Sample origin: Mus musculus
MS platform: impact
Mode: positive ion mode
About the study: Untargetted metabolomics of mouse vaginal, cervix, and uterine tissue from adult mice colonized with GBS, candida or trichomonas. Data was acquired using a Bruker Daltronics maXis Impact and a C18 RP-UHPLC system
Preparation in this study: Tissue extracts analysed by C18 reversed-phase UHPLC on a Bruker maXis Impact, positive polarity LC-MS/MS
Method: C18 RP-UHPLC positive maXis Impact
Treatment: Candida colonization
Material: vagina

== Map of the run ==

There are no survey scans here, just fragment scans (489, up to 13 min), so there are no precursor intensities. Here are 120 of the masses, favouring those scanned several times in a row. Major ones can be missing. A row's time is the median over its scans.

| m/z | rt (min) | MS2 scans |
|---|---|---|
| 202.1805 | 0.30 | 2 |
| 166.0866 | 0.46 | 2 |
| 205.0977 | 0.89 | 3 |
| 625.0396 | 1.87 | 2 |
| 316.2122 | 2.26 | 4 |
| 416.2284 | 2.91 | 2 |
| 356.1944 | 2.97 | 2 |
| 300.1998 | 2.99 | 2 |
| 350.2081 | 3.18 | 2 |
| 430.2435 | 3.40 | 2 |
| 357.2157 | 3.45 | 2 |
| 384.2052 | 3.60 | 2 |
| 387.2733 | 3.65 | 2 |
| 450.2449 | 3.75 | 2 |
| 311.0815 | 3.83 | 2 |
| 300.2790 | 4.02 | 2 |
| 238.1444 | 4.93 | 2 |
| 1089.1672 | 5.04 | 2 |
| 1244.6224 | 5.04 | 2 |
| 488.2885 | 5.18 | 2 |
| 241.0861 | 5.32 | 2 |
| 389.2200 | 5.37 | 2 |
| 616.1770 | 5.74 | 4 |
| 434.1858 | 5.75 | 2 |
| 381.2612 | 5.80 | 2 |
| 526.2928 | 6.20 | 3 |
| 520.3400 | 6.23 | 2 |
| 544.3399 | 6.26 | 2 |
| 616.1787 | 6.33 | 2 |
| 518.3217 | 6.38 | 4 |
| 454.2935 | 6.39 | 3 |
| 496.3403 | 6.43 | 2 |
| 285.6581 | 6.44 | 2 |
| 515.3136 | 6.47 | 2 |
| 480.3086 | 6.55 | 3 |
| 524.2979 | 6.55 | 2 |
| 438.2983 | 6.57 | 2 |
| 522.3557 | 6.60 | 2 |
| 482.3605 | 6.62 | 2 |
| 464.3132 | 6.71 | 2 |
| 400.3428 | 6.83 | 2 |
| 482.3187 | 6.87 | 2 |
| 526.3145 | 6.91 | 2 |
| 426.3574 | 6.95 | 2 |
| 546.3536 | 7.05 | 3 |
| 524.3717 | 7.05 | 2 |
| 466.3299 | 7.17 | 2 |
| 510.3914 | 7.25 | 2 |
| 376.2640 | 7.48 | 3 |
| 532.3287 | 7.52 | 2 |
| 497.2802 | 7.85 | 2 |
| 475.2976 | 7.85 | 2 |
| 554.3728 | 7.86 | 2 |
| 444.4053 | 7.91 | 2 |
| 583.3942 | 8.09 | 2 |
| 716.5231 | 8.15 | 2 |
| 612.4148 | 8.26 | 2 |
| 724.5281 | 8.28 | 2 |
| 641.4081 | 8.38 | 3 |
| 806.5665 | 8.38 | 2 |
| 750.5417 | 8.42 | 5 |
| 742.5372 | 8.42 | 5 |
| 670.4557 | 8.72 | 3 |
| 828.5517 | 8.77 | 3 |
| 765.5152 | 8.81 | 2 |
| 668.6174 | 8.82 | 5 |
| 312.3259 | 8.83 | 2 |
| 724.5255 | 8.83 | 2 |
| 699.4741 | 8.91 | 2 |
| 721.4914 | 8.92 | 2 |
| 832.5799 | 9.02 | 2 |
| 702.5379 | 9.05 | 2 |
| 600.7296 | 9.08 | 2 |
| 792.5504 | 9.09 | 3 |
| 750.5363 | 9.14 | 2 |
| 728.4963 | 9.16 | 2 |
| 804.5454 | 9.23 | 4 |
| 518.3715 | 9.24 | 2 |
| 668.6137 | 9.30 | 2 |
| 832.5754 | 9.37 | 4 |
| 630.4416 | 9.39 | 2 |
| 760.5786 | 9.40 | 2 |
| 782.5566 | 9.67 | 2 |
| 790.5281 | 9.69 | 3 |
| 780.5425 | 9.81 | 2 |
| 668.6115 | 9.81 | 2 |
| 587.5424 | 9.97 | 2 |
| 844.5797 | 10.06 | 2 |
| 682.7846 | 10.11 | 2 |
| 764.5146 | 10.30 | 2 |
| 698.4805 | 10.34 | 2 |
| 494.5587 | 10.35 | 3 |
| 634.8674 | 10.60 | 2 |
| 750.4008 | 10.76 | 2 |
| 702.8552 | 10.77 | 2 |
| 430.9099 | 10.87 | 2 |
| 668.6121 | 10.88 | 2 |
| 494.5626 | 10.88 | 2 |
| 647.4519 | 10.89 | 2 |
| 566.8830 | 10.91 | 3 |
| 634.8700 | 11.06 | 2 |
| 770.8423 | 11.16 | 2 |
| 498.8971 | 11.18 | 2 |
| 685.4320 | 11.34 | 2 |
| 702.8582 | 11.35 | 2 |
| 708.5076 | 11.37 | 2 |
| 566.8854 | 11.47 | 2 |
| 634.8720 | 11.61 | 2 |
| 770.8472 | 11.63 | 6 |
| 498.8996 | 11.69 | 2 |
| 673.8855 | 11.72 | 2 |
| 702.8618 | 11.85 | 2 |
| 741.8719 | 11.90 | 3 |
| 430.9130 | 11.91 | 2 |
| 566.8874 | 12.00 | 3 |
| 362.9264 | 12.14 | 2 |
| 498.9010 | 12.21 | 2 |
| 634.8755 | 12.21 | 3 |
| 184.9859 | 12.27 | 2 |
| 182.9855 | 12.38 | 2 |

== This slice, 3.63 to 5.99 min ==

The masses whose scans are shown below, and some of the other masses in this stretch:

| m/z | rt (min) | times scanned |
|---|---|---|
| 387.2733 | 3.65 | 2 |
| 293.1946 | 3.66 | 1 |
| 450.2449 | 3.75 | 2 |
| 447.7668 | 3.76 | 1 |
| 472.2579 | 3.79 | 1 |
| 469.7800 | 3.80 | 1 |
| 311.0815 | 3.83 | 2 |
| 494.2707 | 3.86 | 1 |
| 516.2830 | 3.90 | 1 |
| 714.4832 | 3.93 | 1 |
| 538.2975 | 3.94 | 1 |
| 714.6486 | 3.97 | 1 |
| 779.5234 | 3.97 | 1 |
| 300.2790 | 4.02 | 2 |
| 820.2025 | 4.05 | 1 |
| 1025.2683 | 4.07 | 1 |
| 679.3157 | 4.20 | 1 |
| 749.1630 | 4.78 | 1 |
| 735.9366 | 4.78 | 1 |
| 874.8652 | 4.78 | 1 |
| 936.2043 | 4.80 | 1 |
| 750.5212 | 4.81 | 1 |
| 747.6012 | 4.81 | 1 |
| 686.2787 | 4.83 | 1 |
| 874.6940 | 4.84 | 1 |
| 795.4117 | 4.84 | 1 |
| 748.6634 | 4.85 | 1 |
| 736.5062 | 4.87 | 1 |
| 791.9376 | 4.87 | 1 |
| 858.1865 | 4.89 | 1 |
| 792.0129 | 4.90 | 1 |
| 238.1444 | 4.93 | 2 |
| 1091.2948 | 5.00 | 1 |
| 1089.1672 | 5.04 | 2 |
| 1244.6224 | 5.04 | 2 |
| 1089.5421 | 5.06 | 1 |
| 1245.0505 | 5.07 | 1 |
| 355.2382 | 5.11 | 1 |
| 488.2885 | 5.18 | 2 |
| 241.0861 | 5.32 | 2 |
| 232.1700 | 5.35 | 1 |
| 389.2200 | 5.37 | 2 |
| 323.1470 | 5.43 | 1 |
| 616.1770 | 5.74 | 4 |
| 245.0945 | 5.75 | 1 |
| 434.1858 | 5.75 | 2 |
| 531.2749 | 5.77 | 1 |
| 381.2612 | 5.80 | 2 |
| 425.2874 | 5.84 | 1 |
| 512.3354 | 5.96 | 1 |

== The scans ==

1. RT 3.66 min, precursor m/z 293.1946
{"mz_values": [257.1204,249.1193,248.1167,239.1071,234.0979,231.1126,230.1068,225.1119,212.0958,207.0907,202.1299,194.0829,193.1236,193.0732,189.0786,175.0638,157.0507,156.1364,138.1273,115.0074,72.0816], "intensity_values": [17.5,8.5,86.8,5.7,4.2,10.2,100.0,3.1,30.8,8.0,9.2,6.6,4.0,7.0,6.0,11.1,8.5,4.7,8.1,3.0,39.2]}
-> By mass alone: 138.1273 C9H16N+, 72.0816 C4H10N+.

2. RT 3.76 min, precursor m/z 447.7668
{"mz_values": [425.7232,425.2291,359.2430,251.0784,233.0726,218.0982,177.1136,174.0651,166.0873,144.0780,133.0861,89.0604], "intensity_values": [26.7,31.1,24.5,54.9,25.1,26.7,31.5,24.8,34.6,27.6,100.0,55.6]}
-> By mass alone: 166.0873 C9H12NO2+, 89.0604 C4H9O2+. Commonly read as 89.0604 (polyethylene glycol unit), though other structures fit.

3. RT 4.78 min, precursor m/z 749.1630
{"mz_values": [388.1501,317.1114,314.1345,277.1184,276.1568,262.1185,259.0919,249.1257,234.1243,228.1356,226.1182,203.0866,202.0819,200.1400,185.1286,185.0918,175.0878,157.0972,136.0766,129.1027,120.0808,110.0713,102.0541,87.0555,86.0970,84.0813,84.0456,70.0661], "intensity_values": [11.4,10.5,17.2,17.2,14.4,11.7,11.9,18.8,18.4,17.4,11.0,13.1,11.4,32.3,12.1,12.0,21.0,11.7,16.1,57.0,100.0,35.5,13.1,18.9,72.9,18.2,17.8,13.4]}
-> By mass alone: 136.0766 C8H10NO+, 129.1027 C6H13N2O+, 120.0808 C8H10N+, 110.0713 C5H8N3+, 87.0555 C3H7N2O+, 86.0970 C5H12N+, 84.0813 C5H10N+, 70.0661 C4H8N+. Commonly read as 136.0766 (tyrosine immonium), 120.0808 (phenylalanine immonium), 110.0713 (histidine immonium), though other structures fit.

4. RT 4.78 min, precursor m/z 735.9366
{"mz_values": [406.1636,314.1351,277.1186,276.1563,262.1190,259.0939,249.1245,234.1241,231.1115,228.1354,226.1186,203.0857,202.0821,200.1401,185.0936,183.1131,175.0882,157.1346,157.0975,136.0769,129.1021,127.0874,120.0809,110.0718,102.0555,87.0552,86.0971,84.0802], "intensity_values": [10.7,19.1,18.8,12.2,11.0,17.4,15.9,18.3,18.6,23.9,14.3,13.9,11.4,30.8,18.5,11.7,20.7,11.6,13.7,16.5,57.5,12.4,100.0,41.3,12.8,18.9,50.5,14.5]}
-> By mass alone: 157.1346 C8H17N2O+, 157.0975 C7H13N2O2+, 127.0874 C6H11N2O+, 120.0809 C8H10N+, 102.0555 C4H8NO2+, 87.0552 C3H7N2O+, 86.0971 C5H12N+, 84.0802 C5H10N+. Commonly read as 120.0809 (phenylalanine immonium), 86.0971 (leucine or isoleucine immonium), though other structures fit.

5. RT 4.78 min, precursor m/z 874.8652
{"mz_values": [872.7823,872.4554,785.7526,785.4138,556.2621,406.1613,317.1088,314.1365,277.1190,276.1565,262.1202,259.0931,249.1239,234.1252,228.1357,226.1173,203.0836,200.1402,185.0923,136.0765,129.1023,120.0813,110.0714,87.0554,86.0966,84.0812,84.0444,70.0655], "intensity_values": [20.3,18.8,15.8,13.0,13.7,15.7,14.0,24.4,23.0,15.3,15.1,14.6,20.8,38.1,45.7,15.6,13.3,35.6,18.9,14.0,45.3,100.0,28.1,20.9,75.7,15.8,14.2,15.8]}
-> By mass alone: 136.0765 C8H10NO+, 120.0813 C8H10N+, 110.0714 C5H8N3+, 87.0554 C3H7N2O+, 86.0966 C5H12N+, 84.0812 C5H10N+, 84.0444 C4H6NO+, 70.0655 C4H8N+. Commonly read as 120.0813 (phenylalanine immonium), 110.0714 (histidine immonium), 86.0966 (leucine or isoleucine immonium), though other structures fit.

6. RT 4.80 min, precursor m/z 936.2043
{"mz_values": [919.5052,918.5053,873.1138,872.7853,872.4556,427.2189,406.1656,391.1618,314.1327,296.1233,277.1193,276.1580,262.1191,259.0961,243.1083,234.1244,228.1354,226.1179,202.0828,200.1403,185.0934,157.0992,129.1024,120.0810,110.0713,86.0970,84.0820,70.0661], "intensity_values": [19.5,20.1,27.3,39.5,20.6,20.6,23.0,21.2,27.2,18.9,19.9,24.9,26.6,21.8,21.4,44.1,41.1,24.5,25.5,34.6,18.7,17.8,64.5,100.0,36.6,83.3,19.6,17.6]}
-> By mass alone: 120.0810 C8H10N+, 110.0713 C5H8N3+, 86.0970 C5H12N+. Commonly read as 120.0810 (phenylalanine immonium), 110.0713 (histidine immonium), 86.0970 (leucine or isoleucine immonium), though other structures fit.

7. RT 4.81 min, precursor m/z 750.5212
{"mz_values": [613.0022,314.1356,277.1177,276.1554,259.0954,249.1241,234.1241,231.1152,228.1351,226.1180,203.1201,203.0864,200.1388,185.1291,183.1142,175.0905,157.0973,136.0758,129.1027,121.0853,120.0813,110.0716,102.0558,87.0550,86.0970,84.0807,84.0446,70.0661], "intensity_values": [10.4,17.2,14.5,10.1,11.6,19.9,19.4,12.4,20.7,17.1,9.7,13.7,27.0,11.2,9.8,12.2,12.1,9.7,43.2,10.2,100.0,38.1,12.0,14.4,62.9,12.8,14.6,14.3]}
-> By mass alone: 129.1027 C6H13N2O+, 120.0813 C8H10N+, 110.0716 C5H8N3+, 102.0558 C4H8NO2+, 87.0550 C3H7N2O+, 86.0970 C5H12N+, 84.0807 C5H10N+, 84.0446 C4H6NO+, 70.0661 C4H8N+. Commonly read as 120.0813 (phenylalanine immonium), 110.0716 (histidine immonium), 86.0970 (leucine or isoleucine immonium), though other structures fit.

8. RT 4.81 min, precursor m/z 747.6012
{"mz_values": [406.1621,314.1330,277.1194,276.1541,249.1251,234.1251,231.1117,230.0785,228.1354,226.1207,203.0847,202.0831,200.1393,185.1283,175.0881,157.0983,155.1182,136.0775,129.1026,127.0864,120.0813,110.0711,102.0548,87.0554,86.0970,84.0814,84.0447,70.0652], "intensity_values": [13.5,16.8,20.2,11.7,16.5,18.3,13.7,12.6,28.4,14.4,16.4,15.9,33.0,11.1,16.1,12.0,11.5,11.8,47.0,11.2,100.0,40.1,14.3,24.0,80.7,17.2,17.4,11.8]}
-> By mass alone: 155.1182 C8H15N2O+, 129.1026 C6H13N2O+, 120.0813 C8H10N+, 110.0711 C5H8N3+, 102.0548 C4H8NO2+, 87.0554 C3H7N2O+, 86.0970 C5H12N+, 84.0814 C5H10N+, 84.0447 C4H6NO+, 70.0652 C4H8N+. Commonly read as 120.0813 (phenylalanine immonium), 110.0711 (histidine immonium), 86.0970 (leucine or isoleucine immonium), though other structures fit.

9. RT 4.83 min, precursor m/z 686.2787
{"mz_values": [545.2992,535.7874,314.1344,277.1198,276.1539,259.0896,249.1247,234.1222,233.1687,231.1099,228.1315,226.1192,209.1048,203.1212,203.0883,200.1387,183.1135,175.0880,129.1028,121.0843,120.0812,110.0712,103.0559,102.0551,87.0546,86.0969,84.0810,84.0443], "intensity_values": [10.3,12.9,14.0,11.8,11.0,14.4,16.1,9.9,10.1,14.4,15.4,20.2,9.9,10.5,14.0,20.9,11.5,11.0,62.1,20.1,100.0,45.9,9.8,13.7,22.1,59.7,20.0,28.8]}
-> By mass alone: 129.1028 C6H13N2O+, 120.0812 C8H10N+, 110.0712 C5H8N3+, 102.0551 C4H8NO2+, 86.0969 C5H12N+, 84.0810 C5H10N+, 84.0443 C4H6NO+. Commonly read as 120.0812 (phenylalanine immonium), 110.0712 (histidine immonium), 86.0969 (leucine or isoleucine immonium), though other structures fit.

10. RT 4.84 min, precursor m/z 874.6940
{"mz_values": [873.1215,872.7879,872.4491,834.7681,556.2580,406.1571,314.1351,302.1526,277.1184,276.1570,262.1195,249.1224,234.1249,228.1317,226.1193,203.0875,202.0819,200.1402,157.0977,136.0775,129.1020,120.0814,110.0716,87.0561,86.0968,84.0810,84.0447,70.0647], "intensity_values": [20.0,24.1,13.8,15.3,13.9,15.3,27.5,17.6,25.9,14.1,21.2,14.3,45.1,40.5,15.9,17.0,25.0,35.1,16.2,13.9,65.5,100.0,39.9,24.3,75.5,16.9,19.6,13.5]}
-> Tentative composition C56H92NO6+.

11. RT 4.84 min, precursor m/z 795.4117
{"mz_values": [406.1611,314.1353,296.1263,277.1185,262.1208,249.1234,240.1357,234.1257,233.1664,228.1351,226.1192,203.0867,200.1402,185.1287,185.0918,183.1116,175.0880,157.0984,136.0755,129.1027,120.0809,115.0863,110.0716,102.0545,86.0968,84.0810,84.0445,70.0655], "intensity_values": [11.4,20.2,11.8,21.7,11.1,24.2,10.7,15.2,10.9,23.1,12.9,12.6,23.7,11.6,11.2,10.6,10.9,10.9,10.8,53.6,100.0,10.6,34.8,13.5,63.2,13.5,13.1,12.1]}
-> By mass alone: 129.1027 C6H13N2O+, 120.0809 C8H10N+, 115.0863 C5H11N2O+, 110.0716 C5H8N3+, 102.0545 C4H8NO2+, 86.0968 C5H12N+, 84.0810 C5H10N+, 84.0445 C4H6NO+, 70.0655 C4H8N+. Commonly read as 120.0809 (phenylalanine immonium), 110.0716 (histidine immonium), 86.0968 (leucine or isoleucine immonium), though other structures fit.

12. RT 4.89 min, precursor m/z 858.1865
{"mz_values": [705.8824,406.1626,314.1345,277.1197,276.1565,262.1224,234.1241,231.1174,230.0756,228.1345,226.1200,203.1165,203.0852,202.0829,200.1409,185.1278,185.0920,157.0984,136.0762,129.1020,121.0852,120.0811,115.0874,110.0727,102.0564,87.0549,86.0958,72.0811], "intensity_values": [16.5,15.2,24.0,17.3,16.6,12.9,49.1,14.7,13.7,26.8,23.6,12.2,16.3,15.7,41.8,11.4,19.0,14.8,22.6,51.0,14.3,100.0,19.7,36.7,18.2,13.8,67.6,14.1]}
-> By mass alone: 136.0762 C8H10NO+, 120.0811 C8H10N+, 115.0874 C5H11N2O+, 87.0549 C3H7N2O+, 86.0958 C5H12N+, 72.0811 C4H10N+. Commonly read as 136.0762 (tyrosine immonium), 120.0811 (phenylalanine immonium), 86.0958 (leucine or isoleucine immonium), though other structures fit.

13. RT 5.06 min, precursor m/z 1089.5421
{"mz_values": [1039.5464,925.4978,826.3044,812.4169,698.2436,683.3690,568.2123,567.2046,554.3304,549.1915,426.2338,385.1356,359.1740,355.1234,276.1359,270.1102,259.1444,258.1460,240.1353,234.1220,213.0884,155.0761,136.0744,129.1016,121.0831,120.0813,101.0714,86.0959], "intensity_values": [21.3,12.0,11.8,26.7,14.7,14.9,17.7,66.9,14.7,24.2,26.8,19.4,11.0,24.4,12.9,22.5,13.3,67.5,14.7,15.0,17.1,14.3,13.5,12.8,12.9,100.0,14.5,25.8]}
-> By mass alone: 120.0813 C8H10N+, 101.0714 C4H9N2O+, 86.0959 C5H12N+. Commonly read as 120.0813 (phenylalanine immonium), 86.0959 (leucine or isoleucine immonium), though other structures fit.

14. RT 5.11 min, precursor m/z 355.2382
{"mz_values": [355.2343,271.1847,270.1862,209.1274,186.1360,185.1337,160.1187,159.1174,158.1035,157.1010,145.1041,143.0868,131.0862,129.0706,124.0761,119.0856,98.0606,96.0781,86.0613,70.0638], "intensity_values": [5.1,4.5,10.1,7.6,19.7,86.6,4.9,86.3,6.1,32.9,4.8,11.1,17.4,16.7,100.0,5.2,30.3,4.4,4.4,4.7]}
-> Tentative composition C22H31N2O2+.
Fragment ions:
- 98.0606: C5H8NO+
- 119.0856: C9H11+
- 124.0761: C7H10NO+
- 129.0706: C10H9+
- 131.0862: C10H11+
- 143.0868: C11H11+
- 157.1010: C12H13+
- 159.1174: C12H15+
- 185.1337: C14H17+
- 270.1862: C18H24NO+ loss of C4H7NO

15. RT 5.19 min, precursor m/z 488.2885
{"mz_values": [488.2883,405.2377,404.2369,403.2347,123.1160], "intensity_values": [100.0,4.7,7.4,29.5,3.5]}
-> Tentative composition C28H39N3NaO3+. This scan alone may not settle the call.
Fragment ions:
- 403.2347: C24H32N2NaO2+ loss of C4H7NO
- 488.2883: C28H39N3NaO3+ (precursor)

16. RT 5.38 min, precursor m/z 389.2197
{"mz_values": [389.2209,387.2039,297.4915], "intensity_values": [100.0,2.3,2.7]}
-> Tentative composition C23H30N2NaO2+. This scan alone may not settle the call.

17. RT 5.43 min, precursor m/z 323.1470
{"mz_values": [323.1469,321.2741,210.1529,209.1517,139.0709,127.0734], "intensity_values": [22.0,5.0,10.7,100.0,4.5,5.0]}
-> Composition C15H24NaO6+; not identified further. This scan alone may not settle the call.
Fragment ions:
- 127.0734: C5H12NaO2+
- 209.1517: C11H22NaO2+
- 323.1469: C15H24NaO6+ (precursor)

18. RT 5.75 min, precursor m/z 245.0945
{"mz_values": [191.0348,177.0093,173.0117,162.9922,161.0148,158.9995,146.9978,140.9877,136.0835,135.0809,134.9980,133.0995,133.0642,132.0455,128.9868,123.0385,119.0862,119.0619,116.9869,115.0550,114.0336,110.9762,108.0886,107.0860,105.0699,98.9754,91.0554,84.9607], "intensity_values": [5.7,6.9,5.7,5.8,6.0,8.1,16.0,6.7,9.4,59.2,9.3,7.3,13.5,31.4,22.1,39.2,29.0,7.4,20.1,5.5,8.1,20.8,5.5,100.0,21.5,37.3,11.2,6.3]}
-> By mass alone: 135.0809 C9H11O+, 119.0862 C9H11+, 115.0550 C9H7+, 107.0860 C8H11+, 105.0699 C8H9+.

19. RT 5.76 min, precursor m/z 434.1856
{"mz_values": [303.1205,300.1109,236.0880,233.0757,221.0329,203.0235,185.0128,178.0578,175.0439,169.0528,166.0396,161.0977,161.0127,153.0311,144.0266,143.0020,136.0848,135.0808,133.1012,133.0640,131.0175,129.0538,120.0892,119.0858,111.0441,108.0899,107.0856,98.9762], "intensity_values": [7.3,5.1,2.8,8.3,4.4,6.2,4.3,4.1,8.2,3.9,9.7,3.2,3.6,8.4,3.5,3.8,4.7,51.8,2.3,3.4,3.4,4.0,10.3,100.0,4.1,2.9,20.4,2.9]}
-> By mass alone: 135.0808 C9H11O+, 119.0858 C9H11+, 107.0856 C8H11+.

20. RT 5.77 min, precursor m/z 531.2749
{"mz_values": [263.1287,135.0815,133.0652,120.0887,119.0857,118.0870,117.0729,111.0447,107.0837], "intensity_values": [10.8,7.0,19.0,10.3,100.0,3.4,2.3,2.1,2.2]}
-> By mass alone: 135.0815 C9H11O+, 119.0857 C9H11+.

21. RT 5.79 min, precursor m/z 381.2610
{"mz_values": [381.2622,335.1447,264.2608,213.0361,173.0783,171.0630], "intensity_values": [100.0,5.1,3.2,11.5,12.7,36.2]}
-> Tentative composition C20H38NaO5+.
Fragment ions:
- 171.0630: C6H12NaO4+
- 173.0783: C6H14NaO4+
- 381.2622: C20H38NaO5+ (precursor)

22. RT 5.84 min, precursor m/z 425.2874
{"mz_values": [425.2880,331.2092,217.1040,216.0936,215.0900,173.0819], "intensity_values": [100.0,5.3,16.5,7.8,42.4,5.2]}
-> Ion C22H42NaO6+, likely [M+Na]+ of C22H42O6; structure open.
Fragment ions:
- 173.0819: C8H13O4+
- 215.0900: C8H16NaO5+
- 217.1040: C8H18NaO5+
- 331.2092: C15H32NaO6+ loss of C7H10
- 425.2880: C22H42NaO6+ (precursor)

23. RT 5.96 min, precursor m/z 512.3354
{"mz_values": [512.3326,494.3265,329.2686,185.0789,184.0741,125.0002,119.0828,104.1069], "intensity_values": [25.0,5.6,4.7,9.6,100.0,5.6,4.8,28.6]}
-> A weak lead: LPC 16:0;O, C24H50NO8P, [M+H]+.
Fragment ions:
- 104.1069: C5H14NO+
- 125.0002: C2H6O4P+
- 184.0741: C5H15NO4P+
- 329.2686: C19H37O4+
- 494.3265: C24H49NO7P+ loss of H2O
- 512.3326: C24H51NO8P+ (precursor)

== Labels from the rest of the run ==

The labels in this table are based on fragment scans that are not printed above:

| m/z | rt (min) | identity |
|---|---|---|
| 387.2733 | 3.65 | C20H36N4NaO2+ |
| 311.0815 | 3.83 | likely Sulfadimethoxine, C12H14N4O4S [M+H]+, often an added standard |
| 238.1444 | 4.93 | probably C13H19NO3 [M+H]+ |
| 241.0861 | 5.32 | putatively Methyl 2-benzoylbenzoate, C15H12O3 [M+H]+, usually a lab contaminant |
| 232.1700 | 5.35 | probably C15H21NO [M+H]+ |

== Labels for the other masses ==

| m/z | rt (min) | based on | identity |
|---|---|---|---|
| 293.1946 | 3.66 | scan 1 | no label |
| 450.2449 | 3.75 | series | probably an ethoxylated polymer, in a series 44.026 Da apart in neutral mass |
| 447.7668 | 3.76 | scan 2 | no label |
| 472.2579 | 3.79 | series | probably an ethoxylated polymer, in a series 44.026 Da apart in neutral mass |
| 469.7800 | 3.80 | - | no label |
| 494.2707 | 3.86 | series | probably an ethoxylated polymer, in a series 44.026 Da apart in neutral mass |
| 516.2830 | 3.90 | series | probably an ethoxylated polymer, in a series 44.026 Da apart in neutral mass |
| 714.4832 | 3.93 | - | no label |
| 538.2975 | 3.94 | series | probably an ethoxylated polymer, in a series 44.026 Da apart in neutral mass |
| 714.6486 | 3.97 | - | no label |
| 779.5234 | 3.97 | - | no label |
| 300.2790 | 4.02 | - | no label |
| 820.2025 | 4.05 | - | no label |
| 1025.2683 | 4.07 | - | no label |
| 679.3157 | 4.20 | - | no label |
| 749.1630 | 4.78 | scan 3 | no label |
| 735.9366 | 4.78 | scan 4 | no label |
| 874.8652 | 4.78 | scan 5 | no label |
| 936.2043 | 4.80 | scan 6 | no label |
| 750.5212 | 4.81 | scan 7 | no label |
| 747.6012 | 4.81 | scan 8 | no label |
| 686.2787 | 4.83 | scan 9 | no label |
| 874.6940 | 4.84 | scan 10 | tentatively C56H92NO6+ |
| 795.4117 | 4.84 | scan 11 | no label |
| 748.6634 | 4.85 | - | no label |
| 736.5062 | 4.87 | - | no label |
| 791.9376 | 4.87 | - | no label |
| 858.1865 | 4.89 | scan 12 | no label |
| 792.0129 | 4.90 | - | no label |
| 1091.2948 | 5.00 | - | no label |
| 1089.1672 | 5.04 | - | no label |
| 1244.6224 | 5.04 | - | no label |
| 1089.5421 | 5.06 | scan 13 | no label |
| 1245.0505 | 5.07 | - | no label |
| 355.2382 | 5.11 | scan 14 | tentatively C22H31N2O2+ |
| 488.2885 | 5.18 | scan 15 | tentatively C28H39N3NaO3+ |
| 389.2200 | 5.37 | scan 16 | tentatively C23H30N2NaO2+ |
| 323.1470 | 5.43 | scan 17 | probably C15H24NaO6+ |
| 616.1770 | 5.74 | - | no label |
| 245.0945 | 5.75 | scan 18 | no label |
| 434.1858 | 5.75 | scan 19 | no label |
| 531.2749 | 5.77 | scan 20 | no label |
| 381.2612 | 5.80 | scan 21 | tentatively C20H38NaO5+ |
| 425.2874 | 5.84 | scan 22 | probably C22H42O6 [M+Na]+ |
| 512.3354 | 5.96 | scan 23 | tentatively LPC 16:0;O, C24H50NO8P [M+H]+ |